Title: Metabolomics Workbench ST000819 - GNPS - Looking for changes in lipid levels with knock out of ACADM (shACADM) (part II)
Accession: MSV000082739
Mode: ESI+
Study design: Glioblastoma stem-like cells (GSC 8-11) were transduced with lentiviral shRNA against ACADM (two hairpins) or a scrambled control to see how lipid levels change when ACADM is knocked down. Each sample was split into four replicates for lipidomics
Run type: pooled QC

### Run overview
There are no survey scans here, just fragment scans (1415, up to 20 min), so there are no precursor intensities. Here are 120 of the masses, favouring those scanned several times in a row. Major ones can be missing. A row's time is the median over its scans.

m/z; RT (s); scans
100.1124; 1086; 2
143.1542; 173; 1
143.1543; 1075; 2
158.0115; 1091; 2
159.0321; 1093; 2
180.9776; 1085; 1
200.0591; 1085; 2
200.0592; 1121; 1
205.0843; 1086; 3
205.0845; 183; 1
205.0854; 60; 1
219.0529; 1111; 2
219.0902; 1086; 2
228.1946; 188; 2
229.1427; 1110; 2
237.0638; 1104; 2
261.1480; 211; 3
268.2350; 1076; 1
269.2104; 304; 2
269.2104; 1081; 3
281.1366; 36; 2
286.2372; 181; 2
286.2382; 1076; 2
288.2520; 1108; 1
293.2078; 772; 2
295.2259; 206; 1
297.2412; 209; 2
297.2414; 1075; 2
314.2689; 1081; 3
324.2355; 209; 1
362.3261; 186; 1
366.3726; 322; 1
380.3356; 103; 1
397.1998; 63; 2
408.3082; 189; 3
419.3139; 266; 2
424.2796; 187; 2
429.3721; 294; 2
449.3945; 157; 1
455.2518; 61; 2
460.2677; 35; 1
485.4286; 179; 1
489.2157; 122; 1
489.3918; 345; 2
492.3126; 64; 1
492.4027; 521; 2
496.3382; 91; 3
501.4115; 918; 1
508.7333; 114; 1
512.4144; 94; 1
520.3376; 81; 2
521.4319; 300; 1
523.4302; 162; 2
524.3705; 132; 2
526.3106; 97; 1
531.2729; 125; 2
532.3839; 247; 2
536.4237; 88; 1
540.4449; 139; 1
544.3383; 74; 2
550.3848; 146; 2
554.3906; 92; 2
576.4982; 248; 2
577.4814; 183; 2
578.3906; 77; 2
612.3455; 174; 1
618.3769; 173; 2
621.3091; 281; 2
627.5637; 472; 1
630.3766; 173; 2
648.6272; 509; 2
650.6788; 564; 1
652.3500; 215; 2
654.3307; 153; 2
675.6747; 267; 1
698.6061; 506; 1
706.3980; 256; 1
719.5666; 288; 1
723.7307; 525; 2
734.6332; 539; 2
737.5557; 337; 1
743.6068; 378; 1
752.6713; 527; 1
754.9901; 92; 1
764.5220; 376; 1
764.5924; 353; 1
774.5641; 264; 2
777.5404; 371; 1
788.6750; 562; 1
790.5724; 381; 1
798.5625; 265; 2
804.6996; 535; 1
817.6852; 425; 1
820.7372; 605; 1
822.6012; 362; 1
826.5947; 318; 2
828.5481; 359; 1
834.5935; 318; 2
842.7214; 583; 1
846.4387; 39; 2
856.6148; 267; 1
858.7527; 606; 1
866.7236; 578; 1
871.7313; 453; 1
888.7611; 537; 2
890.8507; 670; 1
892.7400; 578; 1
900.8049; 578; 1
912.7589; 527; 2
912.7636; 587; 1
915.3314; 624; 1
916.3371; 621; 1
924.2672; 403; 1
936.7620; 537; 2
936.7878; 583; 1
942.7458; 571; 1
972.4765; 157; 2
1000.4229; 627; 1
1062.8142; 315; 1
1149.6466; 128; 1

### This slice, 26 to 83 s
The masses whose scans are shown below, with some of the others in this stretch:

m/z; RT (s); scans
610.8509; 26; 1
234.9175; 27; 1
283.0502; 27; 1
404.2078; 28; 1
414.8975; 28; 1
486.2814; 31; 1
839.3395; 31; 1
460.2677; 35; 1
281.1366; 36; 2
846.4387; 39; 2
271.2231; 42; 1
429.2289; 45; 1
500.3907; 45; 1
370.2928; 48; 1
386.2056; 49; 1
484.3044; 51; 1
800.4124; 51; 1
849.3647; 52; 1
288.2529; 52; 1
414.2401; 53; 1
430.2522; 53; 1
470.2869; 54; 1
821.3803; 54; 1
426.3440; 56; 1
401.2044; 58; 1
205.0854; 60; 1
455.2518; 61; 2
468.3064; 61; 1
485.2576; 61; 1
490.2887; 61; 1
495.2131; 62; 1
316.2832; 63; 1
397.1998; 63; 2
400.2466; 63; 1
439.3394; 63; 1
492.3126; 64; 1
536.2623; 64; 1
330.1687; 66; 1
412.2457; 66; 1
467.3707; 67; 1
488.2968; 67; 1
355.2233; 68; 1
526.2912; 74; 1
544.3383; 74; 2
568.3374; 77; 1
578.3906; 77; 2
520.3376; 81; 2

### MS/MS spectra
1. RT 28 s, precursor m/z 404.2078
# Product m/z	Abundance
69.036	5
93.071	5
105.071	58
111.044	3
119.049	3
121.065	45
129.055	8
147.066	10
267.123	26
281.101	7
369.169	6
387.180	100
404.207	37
Likely formula C22H26O6 ([M+NH4]+, ion C22H30NO6+).
Assigned peaks: m/z 404.207 C22H30NO6+ (precursor); m/z 387.180 C22H27O6+ loss of NH3; m/z 369.169 C22H25O5+ loss of H2O + NH3; m/z 281.101 C14H17O6+ loss of C8H13N; m/z 267.123 C14H19O5+ loss of C8H11NO; m/z 147.066 C6H11O4+; m/z 129.055 C6H9O3+; m/z 121.065 C8H9O+; m/z 105.071 C8H9+
Candidates for C22H26O6 [M+NH4]+, with the chance of each: Cc1ccc(C2OC3COC(c4ccc(C)cc4)OC3C(C(O)CO)O2)cc1 (47%); Cc1cccc(C2OC3COC(c4cccc(C)c4)OC3C(C(O)CO)O2)c1 (6%); Cc1ccccc1C1OC2COC(c3ccccc3C)OC2C(C(O)CO)O1 (5%); Cc1ccc(C2OCC(C3OC(c4ccc(C)cc4)OC3C(O)CO)O2)cc1 (4%); not listed (38%)

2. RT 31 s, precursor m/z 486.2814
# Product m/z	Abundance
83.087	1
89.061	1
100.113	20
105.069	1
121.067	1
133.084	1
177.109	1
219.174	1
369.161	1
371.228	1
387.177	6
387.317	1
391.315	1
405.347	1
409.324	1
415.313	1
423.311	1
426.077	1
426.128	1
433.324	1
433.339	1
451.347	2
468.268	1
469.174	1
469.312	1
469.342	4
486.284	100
Low-mass fragments fit 105.069 C8H9+, 100.113 C6H14N+.

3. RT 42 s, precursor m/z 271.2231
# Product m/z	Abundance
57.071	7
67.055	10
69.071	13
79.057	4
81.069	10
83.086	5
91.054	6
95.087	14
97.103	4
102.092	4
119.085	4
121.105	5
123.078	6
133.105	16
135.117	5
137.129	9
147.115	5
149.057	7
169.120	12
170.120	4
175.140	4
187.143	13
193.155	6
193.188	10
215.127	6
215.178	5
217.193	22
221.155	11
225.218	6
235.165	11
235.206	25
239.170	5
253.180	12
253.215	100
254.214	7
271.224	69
No confident match or formula.

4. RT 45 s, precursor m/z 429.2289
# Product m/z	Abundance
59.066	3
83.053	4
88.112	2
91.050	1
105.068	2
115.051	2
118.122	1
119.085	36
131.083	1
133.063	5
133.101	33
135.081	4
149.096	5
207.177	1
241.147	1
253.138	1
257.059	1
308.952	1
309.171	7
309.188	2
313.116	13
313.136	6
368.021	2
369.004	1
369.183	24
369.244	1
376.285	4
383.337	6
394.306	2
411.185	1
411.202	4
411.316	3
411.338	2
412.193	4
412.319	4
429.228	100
Low-mass fragments fit 135.081 C9H11O+, 133.101 C10H13+, 119.085 C9H11+.

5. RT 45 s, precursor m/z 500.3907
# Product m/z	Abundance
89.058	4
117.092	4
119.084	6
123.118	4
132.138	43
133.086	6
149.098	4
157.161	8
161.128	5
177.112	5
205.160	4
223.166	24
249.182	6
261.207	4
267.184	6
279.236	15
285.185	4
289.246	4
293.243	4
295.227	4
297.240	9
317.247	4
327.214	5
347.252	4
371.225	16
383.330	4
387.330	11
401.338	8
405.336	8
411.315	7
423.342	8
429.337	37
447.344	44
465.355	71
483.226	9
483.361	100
Precursor loses H2O + NH3 to 465.355. Low-mass fragments fit 132.138 C7H18NO+.

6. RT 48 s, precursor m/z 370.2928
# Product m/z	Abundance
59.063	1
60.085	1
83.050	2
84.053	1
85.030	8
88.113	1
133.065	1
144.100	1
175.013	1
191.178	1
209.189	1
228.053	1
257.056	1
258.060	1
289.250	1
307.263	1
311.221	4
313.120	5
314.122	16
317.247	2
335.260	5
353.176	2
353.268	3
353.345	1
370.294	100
The ion is C21H40NO4+.

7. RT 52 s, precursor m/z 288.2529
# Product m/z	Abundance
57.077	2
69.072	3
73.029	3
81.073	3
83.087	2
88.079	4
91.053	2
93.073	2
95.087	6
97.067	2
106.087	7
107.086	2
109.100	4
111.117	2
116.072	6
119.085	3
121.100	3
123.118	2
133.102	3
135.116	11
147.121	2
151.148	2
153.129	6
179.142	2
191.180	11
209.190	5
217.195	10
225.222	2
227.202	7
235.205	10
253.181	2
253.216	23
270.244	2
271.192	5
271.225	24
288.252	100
The ion is C16H34NO3+.
Assigned peaks: m/z 288.252 C16H34NO3+ (precursor); m/z 271.225 C16H31O3+ loss of NH3; m/z 270.244 C16H32NO2+ loss of H2O; m/z 253.216 C16H29O2+ loss of H2O + NH3; m/z 235.205 C16H27O+ loss of 2 H2O + NH3; m/z 225.222 C15H29O+ loss of CH5NO2; m/z 217.195 C16H25+; m/z 209.190 C14H25O+; m/z 191.180 C14H23+; m/z 151.148 C11H19+; m/z 135.116 C10H15+; m/z 133.102 C10H13+; m/z 119.085 C9H11+; m/z 111.117 C8H15+ loss of C8H19NO3; m/z 107.086 C8H11+; m/z 91.053 C7H7+; m/z 73.029 C3H5O2+

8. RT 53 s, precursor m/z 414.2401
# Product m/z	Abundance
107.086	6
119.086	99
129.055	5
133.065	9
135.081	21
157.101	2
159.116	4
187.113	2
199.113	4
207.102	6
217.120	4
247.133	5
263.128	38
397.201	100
Tentative formulas, best first: C20H36N3O4S+, score 0.08. Low-mass fragments fit 135.081 C9H11O+, 119.086 C9H11+, 107.086 C8H11+.

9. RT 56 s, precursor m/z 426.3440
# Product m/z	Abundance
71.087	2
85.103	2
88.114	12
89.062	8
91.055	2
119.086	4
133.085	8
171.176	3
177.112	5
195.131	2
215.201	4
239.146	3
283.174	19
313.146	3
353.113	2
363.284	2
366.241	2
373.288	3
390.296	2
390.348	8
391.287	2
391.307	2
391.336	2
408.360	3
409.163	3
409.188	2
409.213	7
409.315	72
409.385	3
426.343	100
Likely formula C21H44O7 ([M+NH4]+, ion C21H48NO7+). Class: Organooxygen compounds.
Assigned peaks: m/z 426.343 C21H48NO7+ (precursor); m/z 409.315 C21H45O7+ loss of NH3; m/z 283.174 C12H27O7+ loss of C9H21N; m/z 215.201 C13H27O2+; m/z 177.112 C8H17O4+; m/z 119.086 C9H11+
Candidates for C21H44O7 [M+NH4]+, with the chance of each: CCCCCCCCCOCCOCCOCCOCCOCCOCCO (45%); not listed (55%)

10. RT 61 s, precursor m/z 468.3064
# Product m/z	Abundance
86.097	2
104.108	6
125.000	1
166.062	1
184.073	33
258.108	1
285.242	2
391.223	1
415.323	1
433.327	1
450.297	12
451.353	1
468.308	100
[M+H]+ of LPC 14:0, C22H46NO7P (rule-based lipid annotation).
Assigned peaks: m/z 468.308 C22H47NO7P+ (precursor); m/z 450.297 C22H45NO6P+ loss of H2O; m/z 285.242 C17H33O3+ loss of C5H14NO4P; m/z 184.073 C5H15NO4P+; m/z 125.000 C2H6O4P+; m/z 104.108 C5H14NO+; m/z 86.097 C5H12N+

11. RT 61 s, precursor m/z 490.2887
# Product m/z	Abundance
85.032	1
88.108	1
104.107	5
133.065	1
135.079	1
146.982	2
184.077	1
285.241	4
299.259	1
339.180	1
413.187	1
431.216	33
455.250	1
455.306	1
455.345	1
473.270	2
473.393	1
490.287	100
Appears at about the same time as scan 10, and the two masses fit one molecule, C22H46NO7P, as [M+H]+ there and [M+Na]+ here. From this scan alone: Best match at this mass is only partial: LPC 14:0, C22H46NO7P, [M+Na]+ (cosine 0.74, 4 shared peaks). Precursor loses C3H9N to 431.216. Low-mass fragments fit 104.107 C5H14NO+. Possible markers: 104.107 (choline).

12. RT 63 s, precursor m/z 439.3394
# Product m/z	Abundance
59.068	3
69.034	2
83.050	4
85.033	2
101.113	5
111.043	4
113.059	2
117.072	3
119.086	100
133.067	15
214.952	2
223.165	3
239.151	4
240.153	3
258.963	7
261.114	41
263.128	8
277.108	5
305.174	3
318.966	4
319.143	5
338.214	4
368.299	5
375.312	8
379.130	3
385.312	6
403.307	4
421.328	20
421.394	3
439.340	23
Precursor loses H2O to 421.328. Low-mass fragments fit 119.086 C9H11+.

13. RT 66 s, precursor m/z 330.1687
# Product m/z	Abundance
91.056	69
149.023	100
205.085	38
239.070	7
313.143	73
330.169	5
[M+NH4]+ of C19H20O4: Benzyl butyl phthalate, CCCCOC(=O)c1ccccc1C(=O)OCc1ccccc1, or an isomer much like it.
Assigned peaks: m/z 330.169 C19H24NO4+ (precursor); m/z 313.143 C19H21O4+ loss of NH3; m/z 205.085 C12H13O3+ loss of C7H11NO; m/z 149.023 C8H5O3+ loss of C11H19NO

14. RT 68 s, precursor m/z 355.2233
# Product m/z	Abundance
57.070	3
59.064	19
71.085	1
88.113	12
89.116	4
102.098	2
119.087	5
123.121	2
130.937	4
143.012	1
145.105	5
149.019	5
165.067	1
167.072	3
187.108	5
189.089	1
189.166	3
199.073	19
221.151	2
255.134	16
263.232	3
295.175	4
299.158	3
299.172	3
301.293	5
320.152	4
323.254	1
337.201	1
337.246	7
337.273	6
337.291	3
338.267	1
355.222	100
Low-mass fragments fit 88.113 C5H14N+, 57.070 C4H9+.

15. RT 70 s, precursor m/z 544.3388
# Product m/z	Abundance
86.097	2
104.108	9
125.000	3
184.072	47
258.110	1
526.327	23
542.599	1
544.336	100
LPC 20:4, C28H50NO7P, [M+H]+; lysophosphatidylcholine by its class-specific fragments. Double-bond position and branching are not determined.
Assigned peaks: m/z 544.336 C28H51NO7P+ (precursor); m/z 526.327 C28H49NO6P+ loss of H2O; m/z 125.000 C2H6O4P+; m/z 104.108 C5H14NO+

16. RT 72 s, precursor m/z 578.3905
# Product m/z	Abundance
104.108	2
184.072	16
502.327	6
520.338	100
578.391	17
No confident match or formula.

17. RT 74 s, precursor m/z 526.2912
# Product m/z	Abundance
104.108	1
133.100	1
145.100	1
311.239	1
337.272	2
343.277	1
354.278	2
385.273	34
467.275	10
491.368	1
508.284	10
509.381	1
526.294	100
Lipid: LPE 22:6 (C27H44NO7P, [M+H]+).
Assigned peaks: m/z 526.294 C27H45NO7P+ (precursor); m/z 508.284 C27H43NO6P+ loss of H2O; m/z 385.273 C25H37O3+ loss of C2H8NO4P; m/z 337.272 C21H37O3+ loss of C6H8NO4P

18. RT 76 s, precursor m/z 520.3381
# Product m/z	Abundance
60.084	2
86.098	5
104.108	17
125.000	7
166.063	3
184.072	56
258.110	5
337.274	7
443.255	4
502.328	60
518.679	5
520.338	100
lysophosphatidylcholine; LPC 18:2; C26H50NO7P; [M+H]+.
Assigned peaks: m/z 520.338 C26H51NO7P+ (precursor); m/z 502.328 C26H49NO6P+ loss of H2O; m/z 443.255 C23H40O6P+; m/z 337.274 C21H37O3+ loss of C5H14NO4P; m/z 258.110 C8H21NO6P+; m/z 184.072 C5H15NO4P+; m/z 166.063 C5H13NO3P+; m/z 125.000 C2H6O4P+; m/z 104.108 C5H14NO+

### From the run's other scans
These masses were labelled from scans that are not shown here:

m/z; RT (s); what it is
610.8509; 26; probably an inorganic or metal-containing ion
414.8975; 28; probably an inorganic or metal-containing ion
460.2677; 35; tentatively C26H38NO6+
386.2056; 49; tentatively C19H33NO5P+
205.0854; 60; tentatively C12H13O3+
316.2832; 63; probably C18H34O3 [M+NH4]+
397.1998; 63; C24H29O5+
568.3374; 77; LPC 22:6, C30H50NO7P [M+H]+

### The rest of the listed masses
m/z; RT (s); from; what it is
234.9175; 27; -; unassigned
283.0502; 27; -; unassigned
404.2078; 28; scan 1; probably C22H26O6 [M+NH4]+
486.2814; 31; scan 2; unassigned
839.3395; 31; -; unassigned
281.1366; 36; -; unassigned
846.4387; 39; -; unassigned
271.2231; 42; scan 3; unassigned
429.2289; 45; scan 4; unassigned
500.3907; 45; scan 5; unassigned
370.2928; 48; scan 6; probably C21H40NO4+
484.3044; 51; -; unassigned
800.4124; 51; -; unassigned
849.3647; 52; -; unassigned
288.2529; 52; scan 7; C16H34NO3+
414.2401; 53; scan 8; unassigned
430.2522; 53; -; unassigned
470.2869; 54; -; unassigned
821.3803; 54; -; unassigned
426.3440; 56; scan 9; probably C21H44O7 [M+NH4]+
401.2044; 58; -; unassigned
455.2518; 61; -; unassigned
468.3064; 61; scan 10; LPC 14:0, C22H46NO7P [M+H]+
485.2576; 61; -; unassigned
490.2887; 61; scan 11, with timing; probably [M+Na]+ of the molecule that gives 468.3064 (LPC 14:0)
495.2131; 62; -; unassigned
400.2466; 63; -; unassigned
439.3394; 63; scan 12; unassigned
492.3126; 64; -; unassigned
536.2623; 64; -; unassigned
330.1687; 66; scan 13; Benzyl butyl phthalate or an isomer, C19H20O4 [M+NH4]+, usually a lab contaminant
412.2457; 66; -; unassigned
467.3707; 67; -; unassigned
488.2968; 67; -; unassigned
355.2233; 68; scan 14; unassigned
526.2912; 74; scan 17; LPE 22:6, C27H44NO7P [M+H]+
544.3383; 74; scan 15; LPC 20:4, C28H50NO7P [M+H]+
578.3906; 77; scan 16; unassigned
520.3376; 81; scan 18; LPC 18:2, C26H50NO7P [M+H]+

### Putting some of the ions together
- At 61 s, 2 masses probably come from one molecule, LPC 14:0 (C22H46NO7P): 468.3064 [M+H]+ and 490.2887 [M+Na]+.